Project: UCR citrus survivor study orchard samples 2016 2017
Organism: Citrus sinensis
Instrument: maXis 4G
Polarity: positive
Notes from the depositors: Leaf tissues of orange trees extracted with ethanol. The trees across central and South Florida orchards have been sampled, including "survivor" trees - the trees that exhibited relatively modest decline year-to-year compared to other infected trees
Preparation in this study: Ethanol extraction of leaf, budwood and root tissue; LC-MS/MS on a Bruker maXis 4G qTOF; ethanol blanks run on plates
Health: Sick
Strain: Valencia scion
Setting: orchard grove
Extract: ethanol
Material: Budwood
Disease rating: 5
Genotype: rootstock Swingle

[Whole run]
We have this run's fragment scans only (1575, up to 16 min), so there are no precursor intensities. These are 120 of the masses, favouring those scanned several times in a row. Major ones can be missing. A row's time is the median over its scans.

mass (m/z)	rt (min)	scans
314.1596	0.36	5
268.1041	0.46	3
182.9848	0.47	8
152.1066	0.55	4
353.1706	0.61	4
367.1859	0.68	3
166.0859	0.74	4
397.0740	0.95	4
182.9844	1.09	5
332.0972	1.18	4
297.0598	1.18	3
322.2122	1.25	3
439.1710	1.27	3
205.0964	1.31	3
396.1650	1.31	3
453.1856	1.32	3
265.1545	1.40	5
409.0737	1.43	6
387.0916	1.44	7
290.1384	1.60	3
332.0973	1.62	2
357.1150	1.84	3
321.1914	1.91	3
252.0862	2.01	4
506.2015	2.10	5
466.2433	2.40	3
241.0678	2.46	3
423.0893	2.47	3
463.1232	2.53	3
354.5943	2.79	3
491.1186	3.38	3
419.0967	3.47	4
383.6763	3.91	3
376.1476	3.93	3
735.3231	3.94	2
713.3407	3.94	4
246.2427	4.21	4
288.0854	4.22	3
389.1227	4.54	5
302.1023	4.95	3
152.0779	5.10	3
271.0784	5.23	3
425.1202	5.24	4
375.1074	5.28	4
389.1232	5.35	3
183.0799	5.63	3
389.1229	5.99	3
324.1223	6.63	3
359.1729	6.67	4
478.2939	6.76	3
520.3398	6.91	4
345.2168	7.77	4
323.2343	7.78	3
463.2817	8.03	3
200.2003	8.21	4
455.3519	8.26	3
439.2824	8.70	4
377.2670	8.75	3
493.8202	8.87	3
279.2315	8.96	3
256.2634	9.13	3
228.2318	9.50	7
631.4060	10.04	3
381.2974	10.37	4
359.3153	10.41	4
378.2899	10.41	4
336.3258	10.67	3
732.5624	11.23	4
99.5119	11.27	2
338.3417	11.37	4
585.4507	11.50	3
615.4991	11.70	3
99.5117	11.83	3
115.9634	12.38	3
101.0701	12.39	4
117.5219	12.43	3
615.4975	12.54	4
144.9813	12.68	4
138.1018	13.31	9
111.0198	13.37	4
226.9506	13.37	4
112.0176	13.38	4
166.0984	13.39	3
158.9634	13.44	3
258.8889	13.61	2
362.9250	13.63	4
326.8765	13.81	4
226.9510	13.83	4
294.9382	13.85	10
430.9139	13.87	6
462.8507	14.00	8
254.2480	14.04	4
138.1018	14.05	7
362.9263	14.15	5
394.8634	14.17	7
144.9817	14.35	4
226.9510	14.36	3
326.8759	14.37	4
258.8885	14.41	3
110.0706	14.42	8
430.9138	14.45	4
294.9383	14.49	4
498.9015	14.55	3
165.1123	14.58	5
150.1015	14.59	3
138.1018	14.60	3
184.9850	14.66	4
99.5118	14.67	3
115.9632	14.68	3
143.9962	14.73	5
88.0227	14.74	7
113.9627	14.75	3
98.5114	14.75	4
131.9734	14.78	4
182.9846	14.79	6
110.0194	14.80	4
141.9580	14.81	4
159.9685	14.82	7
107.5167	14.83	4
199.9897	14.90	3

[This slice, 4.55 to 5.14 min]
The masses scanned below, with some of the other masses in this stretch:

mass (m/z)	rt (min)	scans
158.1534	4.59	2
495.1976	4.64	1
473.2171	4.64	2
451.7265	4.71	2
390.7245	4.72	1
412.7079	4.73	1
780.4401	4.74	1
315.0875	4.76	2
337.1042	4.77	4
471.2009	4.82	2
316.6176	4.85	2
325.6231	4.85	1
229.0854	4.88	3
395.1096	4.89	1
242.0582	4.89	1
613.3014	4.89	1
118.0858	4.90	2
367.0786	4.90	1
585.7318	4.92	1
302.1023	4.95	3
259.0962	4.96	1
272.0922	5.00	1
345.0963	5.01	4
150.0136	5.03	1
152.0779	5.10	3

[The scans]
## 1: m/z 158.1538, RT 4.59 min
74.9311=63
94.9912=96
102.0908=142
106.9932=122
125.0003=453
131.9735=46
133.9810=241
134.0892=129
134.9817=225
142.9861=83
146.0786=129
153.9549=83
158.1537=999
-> Ion formula C9H20NO+; adduct and structure open. This scan alone may not settle the call. Some main peaks are unassigned, so the spectrum may be mixed.

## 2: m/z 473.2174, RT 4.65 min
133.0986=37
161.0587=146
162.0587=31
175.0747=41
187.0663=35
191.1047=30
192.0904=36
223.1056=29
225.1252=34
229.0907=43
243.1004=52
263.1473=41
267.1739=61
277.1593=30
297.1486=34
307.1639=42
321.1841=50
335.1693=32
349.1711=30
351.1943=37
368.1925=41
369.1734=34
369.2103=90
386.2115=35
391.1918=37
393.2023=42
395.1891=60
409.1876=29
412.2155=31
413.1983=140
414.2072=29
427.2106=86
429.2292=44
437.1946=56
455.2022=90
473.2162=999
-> Ion formula probably C26H33O8+.
Peak assignments: 473.2162 = C26H33O8+ precursor; 455.2022 = C26H31O7+ loss of H2O; 437.1946 = C26H29O6+ loss of 2 H2O; 429.2292 = C25H33O6+ loss of CO2; 427.2106 = C25H31O6+ loss of CH2O2; 413.1983 = C24H29O6+ loss of C2H4O2; 409.1876 = C21H29O8+ loss of C5H4; 393.2023 = C25H29O4+ loss of CH4O4; 391.1918 = C25H27O4+; 351.1943 = C23H27O3+; 335.1693 = C15H27O8+; 321.1841 = C22H25O2+; 297.1486 = C19H21O3+; 277.1593 = C20H21O+; 267.1739 = C19H23O+; 263.1473 = C12H23O6+; 243.1004 = C15H15O3+; 229.0907 = C7H17O8+; 225.1252 = C16H17O+; 191.1047 = C12H15O2+; 175.0747 = C11H11O2+; 161.0587 = C10H9O2+
Ranked candidates for C26H32O8 [M+H]+: CC1(C)OC2CC(=O)OCC23C1CC(O)C1(C)C3CCC2(C)C(c3ccoc3)OC(=O)C3OC321 (19%); Isoobacunoic acid, CC1(C)OC(CC(=O)O)C2(C)C1CC(=O)C1(C)C2CCC2(C)C(c3ccoc3)OC(=O)C3OC321 (3%); other (78%)

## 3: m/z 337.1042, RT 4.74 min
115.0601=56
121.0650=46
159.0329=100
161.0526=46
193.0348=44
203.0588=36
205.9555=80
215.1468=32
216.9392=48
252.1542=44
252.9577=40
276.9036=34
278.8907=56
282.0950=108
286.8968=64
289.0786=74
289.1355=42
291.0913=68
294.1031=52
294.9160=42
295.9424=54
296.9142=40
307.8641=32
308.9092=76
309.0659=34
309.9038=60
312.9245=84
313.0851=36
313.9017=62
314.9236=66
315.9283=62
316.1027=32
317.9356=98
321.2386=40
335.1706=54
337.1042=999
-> Ion formula probably C18H18NaO5+. Another ion of the same compound would help confirm this.

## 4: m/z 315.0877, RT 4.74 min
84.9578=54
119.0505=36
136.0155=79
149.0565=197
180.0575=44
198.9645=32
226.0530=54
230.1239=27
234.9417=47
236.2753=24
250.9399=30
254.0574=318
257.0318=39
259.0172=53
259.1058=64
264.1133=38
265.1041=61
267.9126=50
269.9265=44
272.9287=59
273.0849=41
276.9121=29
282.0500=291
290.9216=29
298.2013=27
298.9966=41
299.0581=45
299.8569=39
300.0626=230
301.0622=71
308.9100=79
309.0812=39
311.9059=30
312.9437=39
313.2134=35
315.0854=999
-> C17H15O6+; most likely C17H14O6 as [M+H]+. No structure assigned.

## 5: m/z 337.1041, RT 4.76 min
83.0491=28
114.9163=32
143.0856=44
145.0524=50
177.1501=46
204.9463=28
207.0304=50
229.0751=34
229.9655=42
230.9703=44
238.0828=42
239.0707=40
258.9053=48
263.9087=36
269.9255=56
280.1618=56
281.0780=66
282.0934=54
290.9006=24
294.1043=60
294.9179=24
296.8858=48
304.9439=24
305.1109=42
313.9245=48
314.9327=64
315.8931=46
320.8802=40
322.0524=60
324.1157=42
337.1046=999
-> Ion formula C18H18NaO5+; adduct and structure open. Another ion of the same compound would help confirm this.

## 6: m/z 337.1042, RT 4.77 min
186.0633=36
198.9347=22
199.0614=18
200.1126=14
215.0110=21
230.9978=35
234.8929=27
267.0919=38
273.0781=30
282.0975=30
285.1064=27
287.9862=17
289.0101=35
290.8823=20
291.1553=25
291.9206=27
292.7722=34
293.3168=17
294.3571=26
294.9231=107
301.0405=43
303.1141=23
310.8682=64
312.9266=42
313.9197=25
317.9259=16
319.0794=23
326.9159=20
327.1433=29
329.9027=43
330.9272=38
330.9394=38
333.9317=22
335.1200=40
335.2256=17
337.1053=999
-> Ion formula probably C18H18NaO5+. Another ion of the same compound would help confirm this.

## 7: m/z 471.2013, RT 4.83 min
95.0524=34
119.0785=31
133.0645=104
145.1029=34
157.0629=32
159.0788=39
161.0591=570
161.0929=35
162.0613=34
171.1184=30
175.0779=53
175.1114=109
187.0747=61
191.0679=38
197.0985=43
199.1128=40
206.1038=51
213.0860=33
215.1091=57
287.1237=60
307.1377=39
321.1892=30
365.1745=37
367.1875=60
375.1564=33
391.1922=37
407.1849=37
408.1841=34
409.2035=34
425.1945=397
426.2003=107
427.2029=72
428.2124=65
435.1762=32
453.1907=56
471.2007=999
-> Limonin, CC1(C)OC2CC(=O)OCC23C1CC(=O)C1(C)C3CCC2(C)C(c3ccoc3)OC(=O)C3OC321 or a close isomer (C26H30O8, [M+H]+).
Peak assignments: 471.2007 = C26H31O8+ precursor; 453.1907 = C26H29O7+ loss of H2O; 435.1762 = C26H27O6+ loss of 2 H2O; 425.1945 = C25H29O6+ loss of CH2O2; 409.2035 = C25H29O5+ loss of CH2O3; 407.1849 = C25H27O5+ loss of CH2O2 + H2O; 391.1922 = C25H27O4+ loss of CH4O4; 375.1564 = C24H23O4+; 367.1875 = C23H27O4+; 365.1745 = C23H25O4+; 307.1377 = C13H23O8+; 199.1128 = C14H15O+; 187.0747 = C12H11O2+; 175.1114 = C12H15O+; 161.0591 = C10H9O2+; 159.0788 = C11H11O+; 133.0645 = C9H9O+
Ranked candidates for C26H30O8 [M+H]+: Limonin, CC1(C)OC2CC(=O)OCC23C1CC(=O)C1(C)C3CCC2(C)C(c3ccoc3)OC(=O)C3OC321 (48%); other (52%)

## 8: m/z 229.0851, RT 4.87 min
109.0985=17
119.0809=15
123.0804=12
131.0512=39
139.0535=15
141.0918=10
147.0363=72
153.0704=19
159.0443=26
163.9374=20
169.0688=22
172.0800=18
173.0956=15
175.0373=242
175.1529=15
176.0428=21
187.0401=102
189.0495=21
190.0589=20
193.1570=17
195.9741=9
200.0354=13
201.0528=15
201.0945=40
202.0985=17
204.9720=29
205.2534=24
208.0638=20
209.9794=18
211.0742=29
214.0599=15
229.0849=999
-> C14H13O3+; most likely C14H12O3 as [M+H]+. No structure assigned.
Peak assignments: 229.0849 = C14H13O3+ precursor; 211.0742 = C14H11O2+ loss of H2O; 201.0528 = C12H9O3+ loss of C2H4; 187.0401 = C11H7O3+ loss of C3H6; 175.0373 = C10H7O3+ loss of C4H6; 173.0956 = C12H13O+ loss of C2O2; 159.0443 = C10H7O2+ loss of C4H6O; 153.0704 = C12H9+ loss of C2H4O3; 139.0535 = C11H7+ loss of C3H6O3

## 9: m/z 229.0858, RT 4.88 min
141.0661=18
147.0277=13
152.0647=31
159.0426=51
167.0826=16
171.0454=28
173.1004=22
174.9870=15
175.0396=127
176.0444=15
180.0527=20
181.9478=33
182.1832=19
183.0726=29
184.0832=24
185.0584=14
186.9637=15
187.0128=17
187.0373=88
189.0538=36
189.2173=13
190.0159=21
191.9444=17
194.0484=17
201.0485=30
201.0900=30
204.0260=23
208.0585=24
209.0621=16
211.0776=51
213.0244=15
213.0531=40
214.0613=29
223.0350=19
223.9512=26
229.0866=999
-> Ion formula C14H13O3+; adduct and structure open.

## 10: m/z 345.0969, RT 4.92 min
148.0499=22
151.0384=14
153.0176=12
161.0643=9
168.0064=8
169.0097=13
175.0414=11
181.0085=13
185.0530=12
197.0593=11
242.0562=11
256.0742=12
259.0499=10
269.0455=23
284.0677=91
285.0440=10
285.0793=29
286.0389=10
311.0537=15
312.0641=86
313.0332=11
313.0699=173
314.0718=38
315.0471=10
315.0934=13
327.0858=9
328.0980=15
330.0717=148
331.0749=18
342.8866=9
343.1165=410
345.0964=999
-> Ion formula C18H17O7+; adduct and structure open.
Peak assignments: 345.0964 = C18H17O7+ precursor; 313.0699 = C17H13O6+ loss of CH4O; 269.0455 = C15H9O5+ loss of C3H8O2

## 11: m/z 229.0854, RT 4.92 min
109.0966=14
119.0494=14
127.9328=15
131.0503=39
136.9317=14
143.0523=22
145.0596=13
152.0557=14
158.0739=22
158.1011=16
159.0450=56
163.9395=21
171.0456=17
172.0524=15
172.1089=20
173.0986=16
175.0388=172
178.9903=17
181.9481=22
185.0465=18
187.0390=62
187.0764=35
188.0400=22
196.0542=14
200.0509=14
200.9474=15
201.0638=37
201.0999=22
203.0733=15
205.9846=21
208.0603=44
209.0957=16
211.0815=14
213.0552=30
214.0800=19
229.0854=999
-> Ion formula C14H13O3+; adduct and structure open.
Peak assignments: 229.0854 = C14H13O3+ precursor; 213.0552 = C13H9O3+ loss of CH4; 187.0764 = C12H11O2+ loss of C2H2O; 187.0390 = C11H7O3+ loss of C3H6; 175.0388 = C10H7O3+ loss of C4H6; 159.0450 = C10H7O2+ loss of C4H6O; 131.0503 = C9H7O+ loss of C5H6O2; 119.0494 = C8H7O+
Ranked candidates: Marmesin, CC(C)(O)C1Cc2cc3ccc(=O)oc3cc2O1 as [M+H-H2O]+ (4%); CC1(C)Oc2ccc3ccc(=O)oc3c2CC1O as [M+H-H2O]+ (3%); angenomalin, C=C(C)C1Cc2c(ccc3ccc(=O)oc23)O1 as [M+H]+ (3%); other (90%)

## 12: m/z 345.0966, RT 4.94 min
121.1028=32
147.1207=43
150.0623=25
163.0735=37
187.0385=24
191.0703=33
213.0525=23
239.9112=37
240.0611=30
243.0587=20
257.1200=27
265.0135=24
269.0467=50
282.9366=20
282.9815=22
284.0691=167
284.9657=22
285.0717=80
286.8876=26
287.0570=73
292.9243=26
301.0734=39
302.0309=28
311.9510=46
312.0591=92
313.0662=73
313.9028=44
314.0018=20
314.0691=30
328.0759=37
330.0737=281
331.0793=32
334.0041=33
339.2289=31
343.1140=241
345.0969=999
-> Ion formula C18H17O7+; adduct and structure open.

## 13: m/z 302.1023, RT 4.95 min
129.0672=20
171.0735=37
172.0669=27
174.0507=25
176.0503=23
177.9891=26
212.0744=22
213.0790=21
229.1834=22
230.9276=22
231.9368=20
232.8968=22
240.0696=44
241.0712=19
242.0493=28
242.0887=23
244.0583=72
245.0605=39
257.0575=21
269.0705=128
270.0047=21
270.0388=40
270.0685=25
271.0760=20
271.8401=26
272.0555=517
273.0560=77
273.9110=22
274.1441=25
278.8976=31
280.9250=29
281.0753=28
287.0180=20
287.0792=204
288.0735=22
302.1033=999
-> C16H16NO5+; most likely C16H15NO5 as [M+H]+. No structure assigned. Likely class: Quinolines and derivatives.
Peak assignments: 302.1033 = C16H16NO5+ precursor; 272.0555 = C14H10NO5+ loss of C2H6; 244.0583 = C13H10NO4+ loss of C3H6O
Ranked candidates for C16H15NO5 [M+H]+: Citrusinine I, COc1cc(O)c2c(=O)c3cccc(O)c3n(C)c2c1OC (20%); 1,5-dihydroxy-2,3-dimethoxy-10-methyl-9-acridone, COc1cc2c(c(O)c1OC)c(=O)c1cccc(O)c1n2C (10%); Citpressine I, COc1cc(O)c2c(=O)c3ccc(O)c(OC)c3n(C)c2c1 (7%); 3,5-dihydroxy-1,4-dimethoxy-10-methylacridin-9-one, COc1cc(O)c(OC)c2c1c(=O)c1cccc(O)c1n2C (3%); other (60%)

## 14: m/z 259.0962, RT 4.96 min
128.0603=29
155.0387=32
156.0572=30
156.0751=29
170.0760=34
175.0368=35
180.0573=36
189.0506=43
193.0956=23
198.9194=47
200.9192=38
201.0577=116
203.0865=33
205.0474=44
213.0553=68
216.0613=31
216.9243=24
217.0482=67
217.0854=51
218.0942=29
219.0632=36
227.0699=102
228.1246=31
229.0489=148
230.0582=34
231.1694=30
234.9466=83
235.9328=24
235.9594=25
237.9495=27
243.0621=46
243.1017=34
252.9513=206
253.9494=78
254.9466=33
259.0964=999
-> Ion formula probably C15H15O4+.

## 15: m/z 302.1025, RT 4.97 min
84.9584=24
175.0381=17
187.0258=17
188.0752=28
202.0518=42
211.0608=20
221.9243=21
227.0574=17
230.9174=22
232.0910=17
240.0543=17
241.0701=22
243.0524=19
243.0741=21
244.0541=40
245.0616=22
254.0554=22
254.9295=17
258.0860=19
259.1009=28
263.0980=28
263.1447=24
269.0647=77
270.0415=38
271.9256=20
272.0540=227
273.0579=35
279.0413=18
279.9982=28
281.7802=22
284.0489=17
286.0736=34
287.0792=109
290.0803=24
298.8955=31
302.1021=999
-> Ion formula C16H16NO5+; adduct and structure open.

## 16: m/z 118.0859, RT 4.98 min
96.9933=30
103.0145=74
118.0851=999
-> Ion formula probably C5H12NO2+.

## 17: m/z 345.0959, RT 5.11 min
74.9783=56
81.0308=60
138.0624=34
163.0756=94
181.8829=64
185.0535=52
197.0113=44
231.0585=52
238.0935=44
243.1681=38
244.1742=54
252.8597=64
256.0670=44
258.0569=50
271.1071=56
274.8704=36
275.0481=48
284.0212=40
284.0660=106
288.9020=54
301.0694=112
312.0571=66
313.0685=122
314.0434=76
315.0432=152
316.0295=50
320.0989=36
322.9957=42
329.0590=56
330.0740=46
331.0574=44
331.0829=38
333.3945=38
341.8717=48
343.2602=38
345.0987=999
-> Ion formula probably C18H17O7+.

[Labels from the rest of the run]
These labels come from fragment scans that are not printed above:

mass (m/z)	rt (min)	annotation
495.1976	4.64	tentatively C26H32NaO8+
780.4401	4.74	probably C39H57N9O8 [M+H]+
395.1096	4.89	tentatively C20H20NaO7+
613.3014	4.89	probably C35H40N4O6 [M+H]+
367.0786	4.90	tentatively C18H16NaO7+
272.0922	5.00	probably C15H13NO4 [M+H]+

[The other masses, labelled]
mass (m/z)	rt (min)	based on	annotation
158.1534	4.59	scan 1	probably C9H20NO+ (the spectrum may be mixed)
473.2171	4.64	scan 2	tentatively C26H33O8+
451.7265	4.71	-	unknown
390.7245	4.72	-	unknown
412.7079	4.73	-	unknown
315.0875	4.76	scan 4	probably C17H14O6 [M+H]+
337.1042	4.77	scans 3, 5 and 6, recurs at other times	tentatively C18H18NaO5+ (perhaps background, or a peak's tail)
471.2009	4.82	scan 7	Limonin or an isomer, C26H30O8 [M+H]+
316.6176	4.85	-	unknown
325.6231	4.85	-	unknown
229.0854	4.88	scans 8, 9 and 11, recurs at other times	probably C14H12O3 [M+H]+ (perhaps background, or a peak's tail)
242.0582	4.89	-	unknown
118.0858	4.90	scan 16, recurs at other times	tentatively C5H12NO2+ (perhaps background, or a peak's tail)
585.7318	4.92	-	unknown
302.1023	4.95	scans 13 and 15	probably C16H15NO5 [M+H]+
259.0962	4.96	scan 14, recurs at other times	tentatively C15H15O4+ (perhaps background, or a peak's tail)
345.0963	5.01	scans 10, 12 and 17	C18H17O7+
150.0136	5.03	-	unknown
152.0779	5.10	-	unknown